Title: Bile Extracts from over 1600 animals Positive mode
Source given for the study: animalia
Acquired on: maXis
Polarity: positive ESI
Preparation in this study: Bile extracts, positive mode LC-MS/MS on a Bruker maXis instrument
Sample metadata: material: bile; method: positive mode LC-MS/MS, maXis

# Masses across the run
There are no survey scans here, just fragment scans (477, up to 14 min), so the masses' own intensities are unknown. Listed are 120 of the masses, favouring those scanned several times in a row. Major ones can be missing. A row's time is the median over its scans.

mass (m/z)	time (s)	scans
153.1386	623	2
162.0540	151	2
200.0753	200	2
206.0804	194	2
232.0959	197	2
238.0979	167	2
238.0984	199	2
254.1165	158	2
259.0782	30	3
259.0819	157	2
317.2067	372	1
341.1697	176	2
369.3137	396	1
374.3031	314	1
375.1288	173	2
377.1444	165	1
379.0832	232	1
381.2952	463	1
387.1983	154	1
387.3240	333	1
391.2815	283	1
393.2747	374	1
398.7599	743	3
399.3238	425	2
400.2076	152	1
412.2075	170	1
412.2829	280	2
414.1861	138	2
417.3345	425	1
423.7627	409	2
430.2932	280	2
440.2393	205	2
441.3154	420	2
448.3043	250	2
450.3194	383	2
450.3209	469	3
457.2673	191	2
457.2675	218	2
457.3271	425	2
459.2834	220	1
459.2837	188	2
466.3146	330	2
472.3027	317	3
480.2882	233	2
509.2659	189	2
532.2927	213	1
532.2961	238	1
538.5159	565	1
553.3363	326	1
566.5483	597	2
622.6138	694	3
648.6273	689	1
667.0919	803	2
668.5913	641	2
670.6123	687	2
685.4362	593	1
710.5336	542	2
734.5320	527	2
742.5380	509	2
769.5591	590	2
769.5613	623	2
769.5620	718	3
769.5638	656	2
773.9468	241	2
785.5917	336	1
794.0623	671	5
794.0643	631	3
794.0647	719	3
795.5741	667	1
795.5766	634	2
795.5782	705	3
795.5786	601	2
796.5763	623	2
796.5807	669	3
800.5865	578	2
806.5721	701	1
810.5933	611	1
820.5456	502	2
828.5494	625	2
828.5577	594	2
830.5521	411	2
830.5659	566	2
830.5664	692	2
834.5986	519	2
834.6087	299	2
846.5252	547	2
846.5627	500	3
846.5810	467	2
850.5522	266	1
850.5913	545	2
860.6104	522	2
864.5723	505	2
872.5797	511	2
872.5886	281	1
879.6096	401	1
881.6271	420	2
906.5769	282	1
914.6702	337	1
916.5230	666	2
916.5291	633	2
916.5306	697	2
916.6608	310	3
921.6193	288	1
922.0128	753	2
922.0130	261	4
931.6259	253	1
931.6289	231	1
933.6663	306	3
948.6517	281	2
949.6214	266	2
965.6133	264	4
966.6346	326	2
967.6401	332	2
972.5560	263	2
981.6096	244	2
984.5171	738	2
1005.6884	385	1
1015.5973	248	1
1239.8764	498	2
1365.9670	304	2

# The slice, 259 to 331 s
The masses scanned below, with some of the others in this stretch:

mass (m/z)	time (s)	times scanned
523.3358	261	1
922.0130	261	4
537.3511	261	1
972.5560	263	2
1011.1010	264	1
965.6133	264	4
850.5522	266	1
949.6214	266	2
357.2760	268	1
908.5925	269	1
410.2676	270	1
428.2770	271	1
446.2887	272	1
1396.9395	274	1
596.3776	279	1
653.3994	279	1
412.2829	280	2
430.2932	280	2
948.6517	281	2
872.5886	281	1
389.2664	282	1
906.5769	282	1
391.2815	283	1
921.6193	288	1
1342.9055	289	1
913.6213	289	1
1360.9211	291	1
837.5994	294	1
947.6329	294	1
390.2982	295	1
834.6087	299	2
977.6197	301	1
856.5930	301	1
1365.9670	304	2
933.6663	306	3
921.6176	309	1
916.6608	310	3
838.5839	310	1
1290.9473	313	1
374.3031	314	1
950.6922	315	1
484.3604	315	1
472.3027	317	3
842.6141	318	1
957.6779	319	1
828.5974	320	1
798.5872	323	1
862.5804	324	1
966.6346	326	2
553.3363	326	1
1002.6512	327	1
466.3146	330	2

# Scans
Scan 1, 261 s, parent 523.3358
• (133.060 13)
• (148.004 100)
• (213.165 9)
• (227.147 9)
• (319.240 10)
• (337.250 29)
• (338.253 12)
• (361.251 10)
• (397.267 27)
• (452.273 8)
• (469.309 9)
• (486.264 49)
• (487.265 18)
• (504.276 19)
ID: Tentatively Asn-CA, CC(CCC(=O)NC(CC(N)=O)C(=O)O)C1CCC2C3C(O)CC4CC(O)CCC4(C)C3CC(O)C12C or a related isomer (C28H46N2O7, [M+H]+). This scan alone may not settle the call.
Fragment ions:
133.060: C4H9N2O3+
213.165: C16H21+
319.240: C19H31N2O2+
337.250: C19H33N2O3+
397.267: C21H37N2O5+
469.309: C28H41N2O4+
Chance of each structure for C28H46N2O7 [M+H]+:
0.18 Asn-CA, CC(CCC(=O)NC(CC(N)=O)C(=O)O)C1CCC2C3C(O)CC4CC(O)CCC4(C)C3CC(O)C12C
0.82 none of these

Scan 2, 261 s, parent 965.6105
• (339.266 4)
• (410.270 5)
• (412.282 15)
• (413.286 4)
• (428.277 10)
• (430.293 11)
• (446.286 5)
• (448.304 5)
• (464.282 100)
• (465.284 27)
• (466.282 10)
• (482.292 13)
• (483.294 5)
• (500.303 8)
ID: Best ion formula, uncertain: C53H86N2NaO12+. This ion alone may not settle the call.

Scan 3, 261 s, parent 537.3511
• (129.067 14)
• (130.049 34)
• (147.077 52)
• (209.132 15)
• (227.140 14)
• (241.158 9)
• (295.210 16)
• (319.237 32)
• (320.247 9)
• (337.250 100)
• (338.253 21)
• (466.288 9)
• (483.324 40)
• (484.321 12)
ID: Level 2: Gln-CA | C29H48N2O7 | [M+H]+ | CC(CCC(=O)NC(CCC(N)=O)C(=O)O)C1CCC2C3C(O)CC4CC(O)CCC4(C)C3CC(O)C12C.
Fragment ions:
129.067: C5H9N2O2+
130.049: C5H8NO3+ (piece *C(CCC(N)=O)C(=O)O)
147.077: C5H11N2O3+ (piece *NC(CCC(N)=O)C(=O)O)
209.132: C16H17+
241.158: C17H21O+
295.210: C14H31O6+
337.250: C19H33N2O3+
483.324: C29H43N2O4+
484.321: C26H46NO7+

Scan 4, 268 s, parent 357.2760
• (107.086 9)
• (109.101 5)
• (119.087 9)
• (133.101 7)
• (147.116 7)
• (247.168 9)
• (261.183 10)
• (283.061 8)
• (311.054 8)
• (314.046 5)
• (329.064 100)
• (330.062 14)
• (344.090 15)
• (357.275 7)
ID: Best ion formula, uncertain: C24H37O2+. Much of the strong signal is not assigned to this ion.

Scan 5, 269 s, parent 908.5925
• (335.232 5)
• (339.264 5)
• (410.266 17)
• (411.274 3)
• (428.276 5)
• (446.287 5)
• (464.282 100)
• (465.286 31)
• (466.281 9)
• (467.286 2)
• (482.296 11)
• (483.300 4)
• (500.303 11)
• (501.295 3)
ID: Best ion formula, uncertain: C52H82N3O10+. This ion alone may not settle the call.
Fragment ions:
335.232: C19H31N2O3+
500.303: C29H42NO6+

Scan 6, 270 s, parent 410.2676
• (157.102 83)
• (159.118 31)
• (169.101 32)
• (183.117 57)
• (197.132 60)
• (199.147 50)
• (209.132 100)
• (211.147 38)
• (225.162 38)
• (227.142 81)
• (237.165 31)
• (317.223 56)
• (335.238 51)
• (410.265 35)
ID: Best ion formula, uncertain: C26H36NO3+. Possibly formed in the source.
Fragment ions:
157.102: C12H13+
159.118: C12H15+
169.101: C13H13+
183.117: C14H15+
197.132: C15H17+
199.147: C15H19+
209.132: C16H17+
211.147: C16H19+
225.162: C17H21+
227.142: C16H19O+
237.165: C18H21+
317.223: C24H29+
335.238: C24H31O+
410.265: precursor

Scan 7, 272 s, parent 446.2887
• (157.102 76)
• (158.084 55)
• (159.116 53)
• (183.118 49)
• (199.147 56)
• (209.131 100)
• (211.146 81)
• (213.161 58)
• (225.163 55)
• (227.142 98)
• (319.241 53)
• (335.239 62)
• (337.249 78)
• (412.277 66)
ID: Level 3: related to the [M+H-2H2O]+ ion of glycocholic acid, CC(CCC(=O)NCC(=O)O)C1CCC2C3C(O)CC4CC(O)CCC4(C)C3CC(O)C12C, with +O (+15.9949 Da). That gives C26H40NO5+. Most simply an extra oxygen (hydroxylated or oxidized form), position undetermined. The formula is firmer than the structure.
Fragment ions:
157.102: C12H13+
159.116: C12H15+
183.118: C14H15+
199.147: C15H19+
209.131: C16H17+
211.146: C16H19+
225.163: C17H21+
227.142: C16H19O+
319.241: C24H31+
335.239: C24H31O+
337.249: C24H33O+

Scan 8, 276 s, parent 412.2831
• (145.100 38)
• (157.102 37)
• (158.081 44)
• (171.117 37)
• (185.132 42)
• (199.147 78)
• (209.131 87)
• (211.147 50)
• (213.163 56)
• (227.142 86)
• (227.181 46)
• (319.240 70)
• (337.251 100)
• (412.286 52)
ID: Ion C26H38NO3+, likely [M+H-2H2O]+ of C26H41NO5; structure open.
Fragment ions:
145.100: C11H13+
157.102: C12H13+
158.081: C7H12NO3+
171.117: C13H15+
185.132: C14H17+
199.147: C15H19+
209.131: C16H17+
211.147: C16H19+
213.163: C16H21+
227.142: C16H19O+
227.181: C17H23+
319.240: C24H31+
337.251: C24H33O+
412.286: precursor

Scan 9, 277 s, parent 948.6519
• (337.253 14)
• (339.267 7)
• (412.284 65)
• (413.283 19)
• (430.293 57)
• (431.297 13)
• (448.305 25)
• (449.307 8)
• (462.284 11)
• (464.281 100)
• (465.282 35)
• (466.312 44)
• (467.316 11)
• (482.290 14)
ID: Best ion formula, uncertain: C52H90N3O12+. This ion alone may not settle the call.
Fragment ions:
337.253: C24H33O+

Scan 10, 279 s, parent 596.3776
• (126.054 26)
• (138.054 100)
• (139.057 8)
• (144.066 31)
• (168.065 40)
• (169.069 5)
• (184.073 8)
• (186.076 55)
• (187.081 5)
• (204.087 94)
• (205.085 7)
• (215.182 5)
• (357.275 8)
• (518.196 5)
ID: Tentatively CC(=O)NC1C(OC2CC3C4CCC(C(C)CCC(=O)O)C4(C)CCC3C3(C)CCC(O)CC23)OC(CO)C(O)C1O or a related isomer (C32H53NO9, [M+H]+).
Fragment ions:
126.054: C6H8NO2+
138.054: C7H8NO2+
144.066: C6H10NO3+
168.065: C8H10NO3+
186.076: C8H12NO4+
204.087: C8H14NO5+
205.085: C12H13O3+
357.275: C24H37O2+
Chance of each structure for C32H53NO9 [M+H]+:
0.11 CC(=O)NC1C(OC2CC3C4CCC(C(C)CCC(=O)O)C4(C)CCC3C3(C)CCC(O)CC23)OC(CO)C(O)C1O
0.08 CC(=O)NC1C(OC2CCC3(C)C(C2)CC(O)C2C3CCC3(C)C(C(C)CCC(=O)O)CCC23)OC(CO)C(O)C1O
0.05 CC(=O)NC1C(OC2CC3CC(O)CCC3(C)C3CCC4(C)C(C(C)CCC(=O)O)CCC4C23)OC(CO)C(O)C1O
0.05 CC(=O)NC1C(OC2CCC3(C)C(CCC4C3CC(O)C3(C)C(C(C)CCC(=O)O)CCC43)C2)OC(CO)C(O)C1O
0.04 CC(=O)NC1C(OC2CCC3(C)C(C2)C(O)CC2C4CCC(C(C)CCC(=O)O)C4(C)CCC23)OC(CO)C(O)C1O
0.67 none of these

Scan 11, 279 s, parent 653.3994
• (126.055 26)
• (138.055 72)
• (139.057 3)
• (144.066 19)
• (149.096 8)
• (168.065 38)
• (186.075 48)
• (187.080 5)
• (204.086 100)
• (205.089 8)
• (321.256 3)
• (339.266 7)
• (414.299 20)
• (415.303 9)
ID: Tentatively CC(=O)NC1C(OC2CCC3(C)C(C2)CC(O)C2C3CCC3(C)C(C(C)CCC(=O)NCC(=O)O)CCC23)OC(CO)C(O)C1O or a related isomer (C34H56N2O10, [M+H]+).
Fragment ions:
126.055: C6H8NO2+
138.055: C7H8NO2+
144.066: C6H10NO3+
149.096: C10H13O+
168.065: C8H10NO3+
186.075: C8H12NO4+
204.086: C8H14NO5+
414.299: C26H40NO3+

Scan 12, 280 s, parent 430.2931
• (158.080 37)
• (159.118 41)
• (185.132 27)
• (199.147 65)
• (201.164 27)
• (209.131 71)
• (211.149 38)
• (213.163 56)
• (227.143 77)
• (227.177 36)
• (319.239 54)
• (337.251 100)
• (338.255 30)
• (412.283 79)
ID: Comes out with scan 8, and together they fit one molecule, C26H41NO5, as [M+H-2H2O]+ there and [M+H-H2O]+ here. So this ion is probably C26H40NO4+.
Fragment ions:
158.080: C7H12NO3+
159.118: C12H15+
185.132: C14H17+
199.147: C15H19+
201.164: C15H21+
209.131: C16H17+
211.149: C16H19+
213.163: C16H21+
227.143: C16H19O+
227.177: C17H23+
319.239: C24H31+
337.251: C24H33O+
412.283: C26H38NO3+

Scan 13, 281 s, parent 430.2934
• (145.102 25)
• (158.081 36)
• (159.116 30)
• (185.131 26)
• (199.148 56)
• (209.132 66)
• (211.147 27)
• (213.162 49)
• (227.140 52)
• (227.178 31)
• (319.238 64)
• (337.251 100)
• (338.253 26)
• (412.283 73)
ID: Elutes with scan 8, and together they fit one molecule, C26H41NO5, as [M+H-2H2O]+ there and [M+H-H2O]+ here. The ion is then C26H40NO4+.
Fragment ions:
145.102: C11H13+
158.081: C7H12NO3+
159.116: C12H15+
185.131: C14H17+
199.148: C15H19+
209.132: C16H17+
211.147: C16H19+
213.162: C16H21+
227.140: C16H19O+
227.178: C17H23+
319.238: C24H31+
337.251: C24H33O+
412.283: C26H38NO3+

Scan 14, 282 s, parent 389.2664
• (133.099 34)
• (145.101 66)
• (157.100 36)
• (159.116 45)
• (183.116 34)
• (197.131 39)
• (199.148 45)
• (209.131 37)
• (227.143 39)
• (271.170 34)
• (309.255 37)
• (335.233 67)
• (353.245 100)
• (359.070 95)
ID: Composition C24H37O4+; not identified further.
Fragment ions:
145.101: C11H13+
157.100: C12H13+
159.116: C12H15+
183.116: C14H15+
197.131: C15H17+
199.148: C15H19+
209.131: C16H17+
227.143: C16H19O+
271.170: C18H23O2+
309.255: C23H33+
335.233: C24H31O+
353.245: C24H33O2+

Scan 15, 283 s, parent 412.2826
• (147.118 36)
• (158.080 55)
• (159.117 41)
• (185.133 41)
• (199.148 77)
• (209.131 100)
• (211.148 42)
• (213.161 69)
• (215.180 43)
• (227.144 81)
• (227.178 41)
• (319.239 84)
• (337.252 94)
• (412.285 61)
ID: Ion C26H38NO3+, likely [M+H-2H2O]+ of C26H41NO5; structure open. Likely class: Steroids and steroid derivatives.
Fragment ions:
147.118: C11H15+
158.080: C7H12NO3+
159.117: C12H15+
185.133: C14H17+
199.148: C15H19+
209.131: C16H17+
211.148: C16H19+
213.161: C16H21+
215.180: C16H23+
227.144: C16H19O+
227.178: C17H23+
319.239: C24H31+
337.252: C24H33O+
412.285: precursor

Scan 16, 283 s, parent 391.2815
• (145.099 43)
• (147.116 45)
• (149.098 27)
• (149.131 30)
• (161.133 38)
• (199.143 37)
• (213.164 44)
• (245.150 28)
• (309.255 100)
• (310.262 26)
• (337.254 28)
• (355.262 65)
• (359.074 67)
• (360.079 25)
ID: Composition C24H39O4+; not identified further. Likely class: Steroids and steroid derivatives.
Fragment ions:
147.116: C11H15+
149.131: C11H17+
161.133: C12H17+
213.164: C16H21+
309.255: C23H33+
337.254: C24H33O+
355.262: C24H35O2+

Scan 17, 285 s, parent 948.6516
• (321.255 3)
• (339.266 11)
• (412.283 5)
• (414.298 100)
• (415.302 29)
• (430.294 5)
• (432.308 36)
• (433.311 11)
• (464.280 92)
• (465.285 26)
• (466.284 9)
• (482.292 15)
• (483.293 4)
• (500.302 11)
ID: Best ion formula, uncertain: C52H90N3O12+. This ion alone may not settle the call.

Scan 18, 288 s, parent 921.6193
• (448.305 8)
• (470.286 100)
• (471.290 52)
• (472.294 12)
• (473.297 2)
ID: Composition C52H86N2NaO10+; not identified further.
Chance of each structure for C26H43NO5 [2M+Na]+:
0.06 glycodeoxycholic acid, CC(CCC(=O)NCC(=O)O)C1CCC2C3CCC4CC(O)CCC4(C)C3CC(O)C12C
0.05 Glycoursodeoxycholic acid, CC(CCC(=O)NCC(=O)O)C1CCC2C3C(O)CC4CC(O)CCC4(C)C3CCC12C
0.03 Glycohyodeoxycholic acid, CC(CCC(=O)NCC(=O)O)C1CCC2C3CC(O)C4CC(O)CCC4(C)C3CCC12C
0.86 none of these

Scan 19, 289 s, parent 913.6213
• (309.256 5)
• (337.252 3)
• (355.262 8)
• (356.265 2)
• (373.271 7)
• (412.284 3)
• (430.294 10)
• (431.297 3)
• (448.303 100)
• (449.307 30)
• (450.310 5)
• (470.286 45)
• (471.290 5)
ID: Best ion formula, uncertain: C52H85N2O11+. This scan alone may not settle the call.
Fragment ions:
430.294: C26H40NO4+
Chance of each structure for C52H84N2O11 [M+H]+:
0.25 CC(CCC(=O)NCC(=O)OC1CCC2(C)C(C1)CC(O)C1C2CC(O)C2(C)C(C(C)CCC(=O)NCC(=O)O)CCC12)C1CCC2C3C(O)CC4CC(O)CCC4(C)C3CC(O)C12C
0.06 CC(CCC(=O)NCC(=O)OC1CC2C(C(O)CC3CC(O)CCC32C)C2CCC(C(C)CCC(=O)C(N)C(=O)O)C12C)C1CCC2C3C(O)CC4CC(O)CCC4(C)C3CC(O)C12C
0.69 none of these

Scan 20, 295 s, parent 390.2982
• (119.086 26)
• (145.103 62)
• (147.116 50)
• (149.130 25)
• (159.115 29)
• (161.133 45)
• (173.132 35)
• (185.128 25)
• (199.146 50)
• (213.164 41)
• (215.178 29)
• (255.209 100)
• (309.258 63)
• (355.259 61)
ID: Composition C24H40NO3+; not identified further.
Fragment ions:
119.086: C9H11+
145.103: C11H13+
147.116: C11H15+
159.115: C12H15+
161.133: C12H17+
173.132: C13H17+
199.146: C15H19+
213.164: C16H21+
215.178: C16H23+
255.209: C19H27+
309.258: C23H33+
355.259: C24H35O2+
Chance of each structure:
0.07 CC(CCC(=O)O)C1CCC2C3=CCC4CCCCC4(C)C3CC(=O)C21C as [M+NH4]+ (in silico)
0.03 CC(CCC(=O)O)C1CCC2C3CCC4CC(N)CCC4(C)C3CC(=O)C12C as [M+H]+ (in silico)
0.90 none of these

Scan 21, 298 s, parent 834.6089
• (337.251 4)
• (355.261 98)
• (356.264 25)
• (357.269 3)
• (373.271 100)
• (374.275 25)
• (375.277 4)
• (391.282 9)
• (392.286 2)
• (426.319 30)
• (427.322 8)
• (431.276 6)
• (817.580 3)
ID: Composition C48H84NO10+; not identified further.
Fragment ions:
355.261: C24H35O2+
373.271: C24H37O3+
391.282: C24H39O4+

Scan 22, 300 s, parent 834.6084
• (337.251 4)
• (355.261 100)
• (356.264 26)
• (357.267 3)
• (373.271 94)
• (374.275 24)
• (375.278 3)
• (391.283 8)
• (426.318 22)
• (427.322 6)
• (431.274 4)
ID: Composition C48H84NO10+; not identified further. Likely class: Steroids and steroid derivatives.
Fragment ions:
337.251: C24H33O+
355.261: C24H35O2+
373.271: C24H37O3+
391.283: C24H39O4+

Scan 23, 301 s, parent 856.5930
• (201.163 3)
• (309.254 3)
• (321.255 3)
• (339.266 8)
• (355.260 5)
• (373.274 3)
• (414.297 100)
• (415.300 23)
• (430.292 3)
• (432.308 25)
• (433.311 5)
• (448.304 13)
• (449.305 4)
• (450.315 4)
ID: Composition C50H82NO10+; not identified further. This scan alone may not settle the call.
Fragment ions:
339.266: C24H35O+
355.260: C24H35O2+
414.297: C26H40NO3+
432.308: C26H42NO4+
448.304: C26H42NO5+

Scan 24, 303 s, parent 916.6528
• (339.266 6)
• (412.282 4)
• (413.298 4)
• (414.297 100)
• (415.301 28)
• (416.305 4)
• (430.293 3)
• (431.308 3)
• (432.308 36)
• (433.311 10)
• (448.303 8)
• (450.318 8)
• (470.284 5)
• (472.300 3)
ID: Best ion formula, uncertain: C52H90N3O10+. This ion alone may not settle the call.

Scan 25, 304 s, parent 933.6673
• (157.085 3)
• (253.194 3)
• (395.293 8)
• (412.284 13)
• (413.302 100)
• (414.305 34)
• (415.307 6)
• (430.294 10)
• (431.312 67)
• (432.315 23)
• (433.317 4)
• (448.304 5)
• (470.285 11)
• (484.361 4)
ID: Composition C54H93O12+; not identified further.
Fragment ions:
395.293: C27H39O2+
413.302: C27H41O3+
431.312: C27H43O4+

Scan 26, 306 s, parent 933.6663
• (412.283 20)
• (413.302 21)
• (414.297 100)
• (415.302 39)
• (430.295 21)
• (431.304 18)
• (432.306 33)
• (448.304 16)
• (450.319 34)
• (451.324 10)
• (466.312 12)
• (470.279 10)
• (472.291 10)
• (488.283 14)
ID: Ion C54H93O12+, likely [2M+H]+ of C27H46O6; structure open. This ion alone may not settle the call.
Fragment ions:
413.302: C27H41O3+

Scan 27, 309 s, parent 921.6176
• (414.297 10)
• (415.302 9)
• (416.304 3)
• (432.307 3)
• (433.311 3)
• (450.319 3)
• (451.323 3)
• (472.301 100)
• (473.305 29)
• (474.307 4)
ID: Composition C52H86N2NaO10+; not identified further.

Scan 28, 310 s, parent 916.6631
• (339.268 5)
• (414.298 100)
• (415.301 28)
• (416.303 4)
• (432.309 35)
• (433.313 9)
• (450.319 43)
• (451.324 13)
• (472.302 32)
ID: Best ion formula, uncertain: C52H90N3O10+. This ion alone may not settle the call.
Fragment ions:
339.268: C24H35O+

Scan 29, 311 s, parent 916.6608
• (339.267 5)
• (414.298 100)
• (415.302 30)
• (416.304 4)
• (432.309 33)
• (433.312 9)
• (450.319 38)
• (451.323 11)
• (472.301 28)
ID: Best ion formula, uncertain: C52H90N3O10+. This ion alone may not settle the call.

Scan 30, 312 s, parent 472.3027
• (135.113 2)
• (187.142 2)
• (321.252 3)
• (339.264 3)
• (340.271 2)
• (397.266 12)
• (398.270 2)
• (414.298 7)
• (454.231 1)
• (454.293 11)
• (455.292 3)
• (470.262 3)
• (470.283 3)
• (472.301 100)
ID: Composition C26H43NNaO5+; not identified further.
Fragment ions:
454.293: C26H41NNaO4+
472.301: precursor

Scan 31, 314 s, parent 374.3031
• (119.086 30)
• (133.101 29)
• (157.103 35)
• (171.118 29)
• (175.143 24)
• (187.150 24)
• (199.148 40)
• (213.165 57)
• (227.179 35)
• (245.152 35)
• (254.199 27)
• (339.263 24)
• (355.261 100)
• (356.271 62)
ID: Best ion formula, uncertain: C24H40NO2+. This ion alone may not settle the call.
Fragment ions:
119.086: C9H11+
133.101: C10H13+
171.118: C13H15+
199.148: C15H19+
213.165: C16H21+
227.179: C17H23+
245.152: C16H21O2+

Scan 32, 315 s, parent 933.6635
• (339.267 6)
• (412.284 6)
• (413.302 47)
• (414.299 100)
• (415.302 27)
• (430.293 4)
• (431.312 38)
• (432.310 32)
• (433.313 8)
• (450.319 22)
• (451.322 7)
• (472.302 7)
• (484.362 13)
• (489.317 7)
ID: Composition C54H93O12+; not identified further.
Fragment ions:
339.267: C24H35O+
413.302: C27H41O3+
431.312: C27H43O4+

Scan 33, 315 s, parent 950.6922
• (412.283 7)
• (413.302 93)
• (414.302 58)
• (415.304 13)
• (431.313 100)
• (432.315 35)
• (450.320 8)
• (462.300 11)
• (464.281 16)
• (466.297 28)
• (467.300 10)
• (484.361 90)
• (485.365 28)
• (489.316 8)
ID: Ion C54H96NO12+, likely [2M+NH4]+ of C27H46O6; structure open. This ion alone may not settle the call.
Fragment ions:
412.283: C26H38NO3+
413.302: C27H41O3+
414.302: C26H40NO3+
431.313: C27H43O4+
450.320: C26H44NO5+

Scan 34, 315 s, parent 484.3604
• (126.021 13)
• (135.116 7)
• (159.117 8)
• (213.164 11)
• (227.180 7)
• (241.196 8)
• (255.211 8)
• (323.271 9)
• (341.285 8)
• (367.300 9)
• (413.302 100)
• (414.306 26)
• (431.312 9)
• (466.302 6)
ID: Appears at about the same time as scan 33, and together they fit one molecule, C27H46O6, as [2M+NH4]+ there and [M+NH4]+ here. So this ion is probably C27H50NO6+.
Fragment ions:
135.116: C10H15+
159.117: C12H15+
213.164: C16H21+
227.180: C17H23+
241.196: C18H25+
255.211: C19H27+
323.271: C24H35+
341.285: C24H37O+
367.300: C26H39O+
413.302: C27H41O3+
431.312: C27H43O4+
Chance of each structure for C27H46O6 [M+NH4]+:
0.18 CC(CCCC(C)(O)C(=O)O)C1CCC2C3C(O)CC4CC(O)CCC4(C)C3CC(O)C12C
0.09 CC(CCCC(CO)C(=O)O)C1CCC2C3C(O)CC4CC(O)CCC4(C)C3CC(O)C12C
0.07 CC(CCC(O)C(C)C(=O)O)C1CCC2C3C(O)CC4CC(O)CCC4(C)C3CC(O)C12C
0.66 none of these

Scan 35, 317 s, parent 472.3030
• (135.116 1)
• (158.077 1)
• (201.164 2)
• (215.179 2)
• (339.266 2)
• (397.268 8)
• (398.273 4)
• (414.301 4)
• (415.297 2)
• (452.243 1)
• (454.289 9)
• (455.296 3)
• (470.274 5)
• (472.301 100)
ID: Tentatively glycodeoxycholic acid, CC(CCC(=O)NCC(=O)O)C1CCC2C3CCC4CC(O)CCC4(C)C3CC(O)C12C (C26H43NO5, [M+Na]+).
Fragment ions:
135.116: C10H15+
201.164: C15H21+
215.179: C16H23+
397.268: C24H38NaO3+
454.289: C26H41NNaO4+
472.301: precursor
Chance of each structure for C26H43NO5 [M+Na]+:
0.58 glycodeoxycholic acid, CC(CCC(=O)NCC(=O)O)C1CCC2C3CCC4CC(O)CCC4(C)C3CC(O)C12C
0.04 Glycohyodeoxycholic acid, CC(CCC(=O)NCC(=O)O)C1CCC2C3CC(O)C4CC(O)CCC4(C)C3CCC12C
0.38 none of these

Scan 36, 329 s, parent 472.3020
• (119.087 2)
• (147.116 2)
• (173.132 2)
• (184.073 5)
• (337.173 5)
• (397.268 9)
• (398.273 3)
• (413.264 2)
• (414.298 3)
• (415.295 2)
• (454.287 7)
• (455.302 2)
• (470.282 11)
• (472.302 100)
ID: Losses from the precursor: C2H5NO2 to 397.268. Candidate ion formulas, none certain: C21H47NO8P+ 0.14. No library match.

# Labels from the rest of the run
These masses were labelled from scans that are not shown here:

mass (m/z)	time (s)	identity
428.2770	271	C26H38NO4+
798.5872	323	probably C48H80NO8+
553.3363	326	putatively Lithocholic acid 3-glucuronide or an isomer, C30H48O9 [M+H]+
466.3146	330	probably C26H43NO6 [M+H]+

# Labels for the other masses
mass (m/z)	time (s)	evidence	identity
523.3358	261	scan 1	tentatively Asn-CA or an isomer, C28H46N2O7 [M+H]+
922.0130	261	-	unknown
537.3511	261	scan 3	putatively Gln-CA, C29H48N2O7 [M+H]+
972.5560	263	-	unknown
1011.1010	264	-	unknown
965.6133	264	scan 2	tentatively C53H86N2NaO12+
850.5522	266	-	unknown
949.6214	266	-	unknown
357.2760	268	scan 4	tentatively C24H37O2+ (the spectrum may be mixed)
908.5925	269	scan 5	tentatively C52H82N3O10+
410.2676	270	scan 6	tentatively C26H36NO3+
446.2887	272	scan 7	C26H40NO5+
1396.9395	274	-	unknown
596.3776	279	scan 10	tentatively CC(=O)NC1C(OC2CC3C4CCC(C(C)CCC(=O)O)C4(C)CCC3C3(C)CCC(O)CC23)OC(CO)C(O)C1O or an isomer, C32H53NO9 [M+H]+
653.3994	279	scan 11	tentatively CC(=O)NC1C(OC2CCC3(C)C(C2)CC(O)C2C3CCC3(C)C(C(C)CCC(=O)NCC(=O)O)CCC23)OC(CO)C(O)C1O or an isomer, C34H56N2O10 [M+H]+
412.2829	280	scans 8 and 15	probably C26H41NO5 [M+H-2H2O]+
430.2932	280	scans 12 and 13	C26H40NO4+
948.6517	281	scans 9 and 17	tentatively C52H90N3O12+
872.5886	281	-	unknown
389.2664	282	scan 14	C24H37O4+
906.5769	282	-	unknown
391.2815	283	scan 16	C24H39O4+
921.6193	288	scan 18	C52H86N2NaO10+
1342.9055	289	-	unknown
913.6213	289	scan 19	tentatively C52H85N2O11+
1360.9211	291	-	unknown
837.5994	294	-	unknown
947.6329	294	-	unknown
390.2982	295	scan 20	C24H40NO3+
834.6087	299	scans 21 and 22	C48H84NO10+
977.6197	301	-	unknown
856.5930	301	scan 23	probably C50H82NO10+
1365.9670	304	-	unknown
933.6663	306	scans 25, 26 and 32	probably C27H46O6 [2M+H]+
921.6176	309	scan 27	C52H86N2NaO10+
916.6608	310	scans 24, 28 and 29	tentatively C52H90N3O10+
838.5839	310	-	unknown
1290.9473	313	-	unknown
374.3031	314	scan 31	tentatively C24H40NO2+
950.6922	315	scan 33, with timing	probably [2M+NH4]+ of the molecule that gives 484.3604 (C27H46O6)
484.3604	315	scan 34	probably C27H46O6 [M+NH4]+
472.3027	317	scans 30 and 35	tentatively glycodeoxycholic acid, C26H43NO5 [M+Na]+
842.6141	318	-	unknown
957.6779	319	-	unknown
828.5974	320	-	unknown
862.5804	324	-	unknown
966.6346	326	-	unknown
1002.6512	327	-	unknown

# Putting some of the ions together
- At 315 s, 2 masses probably come from one molecule, C27H46O6: 484.3604 [M+NH4]+ and 950.6922 [2M+NH4]+.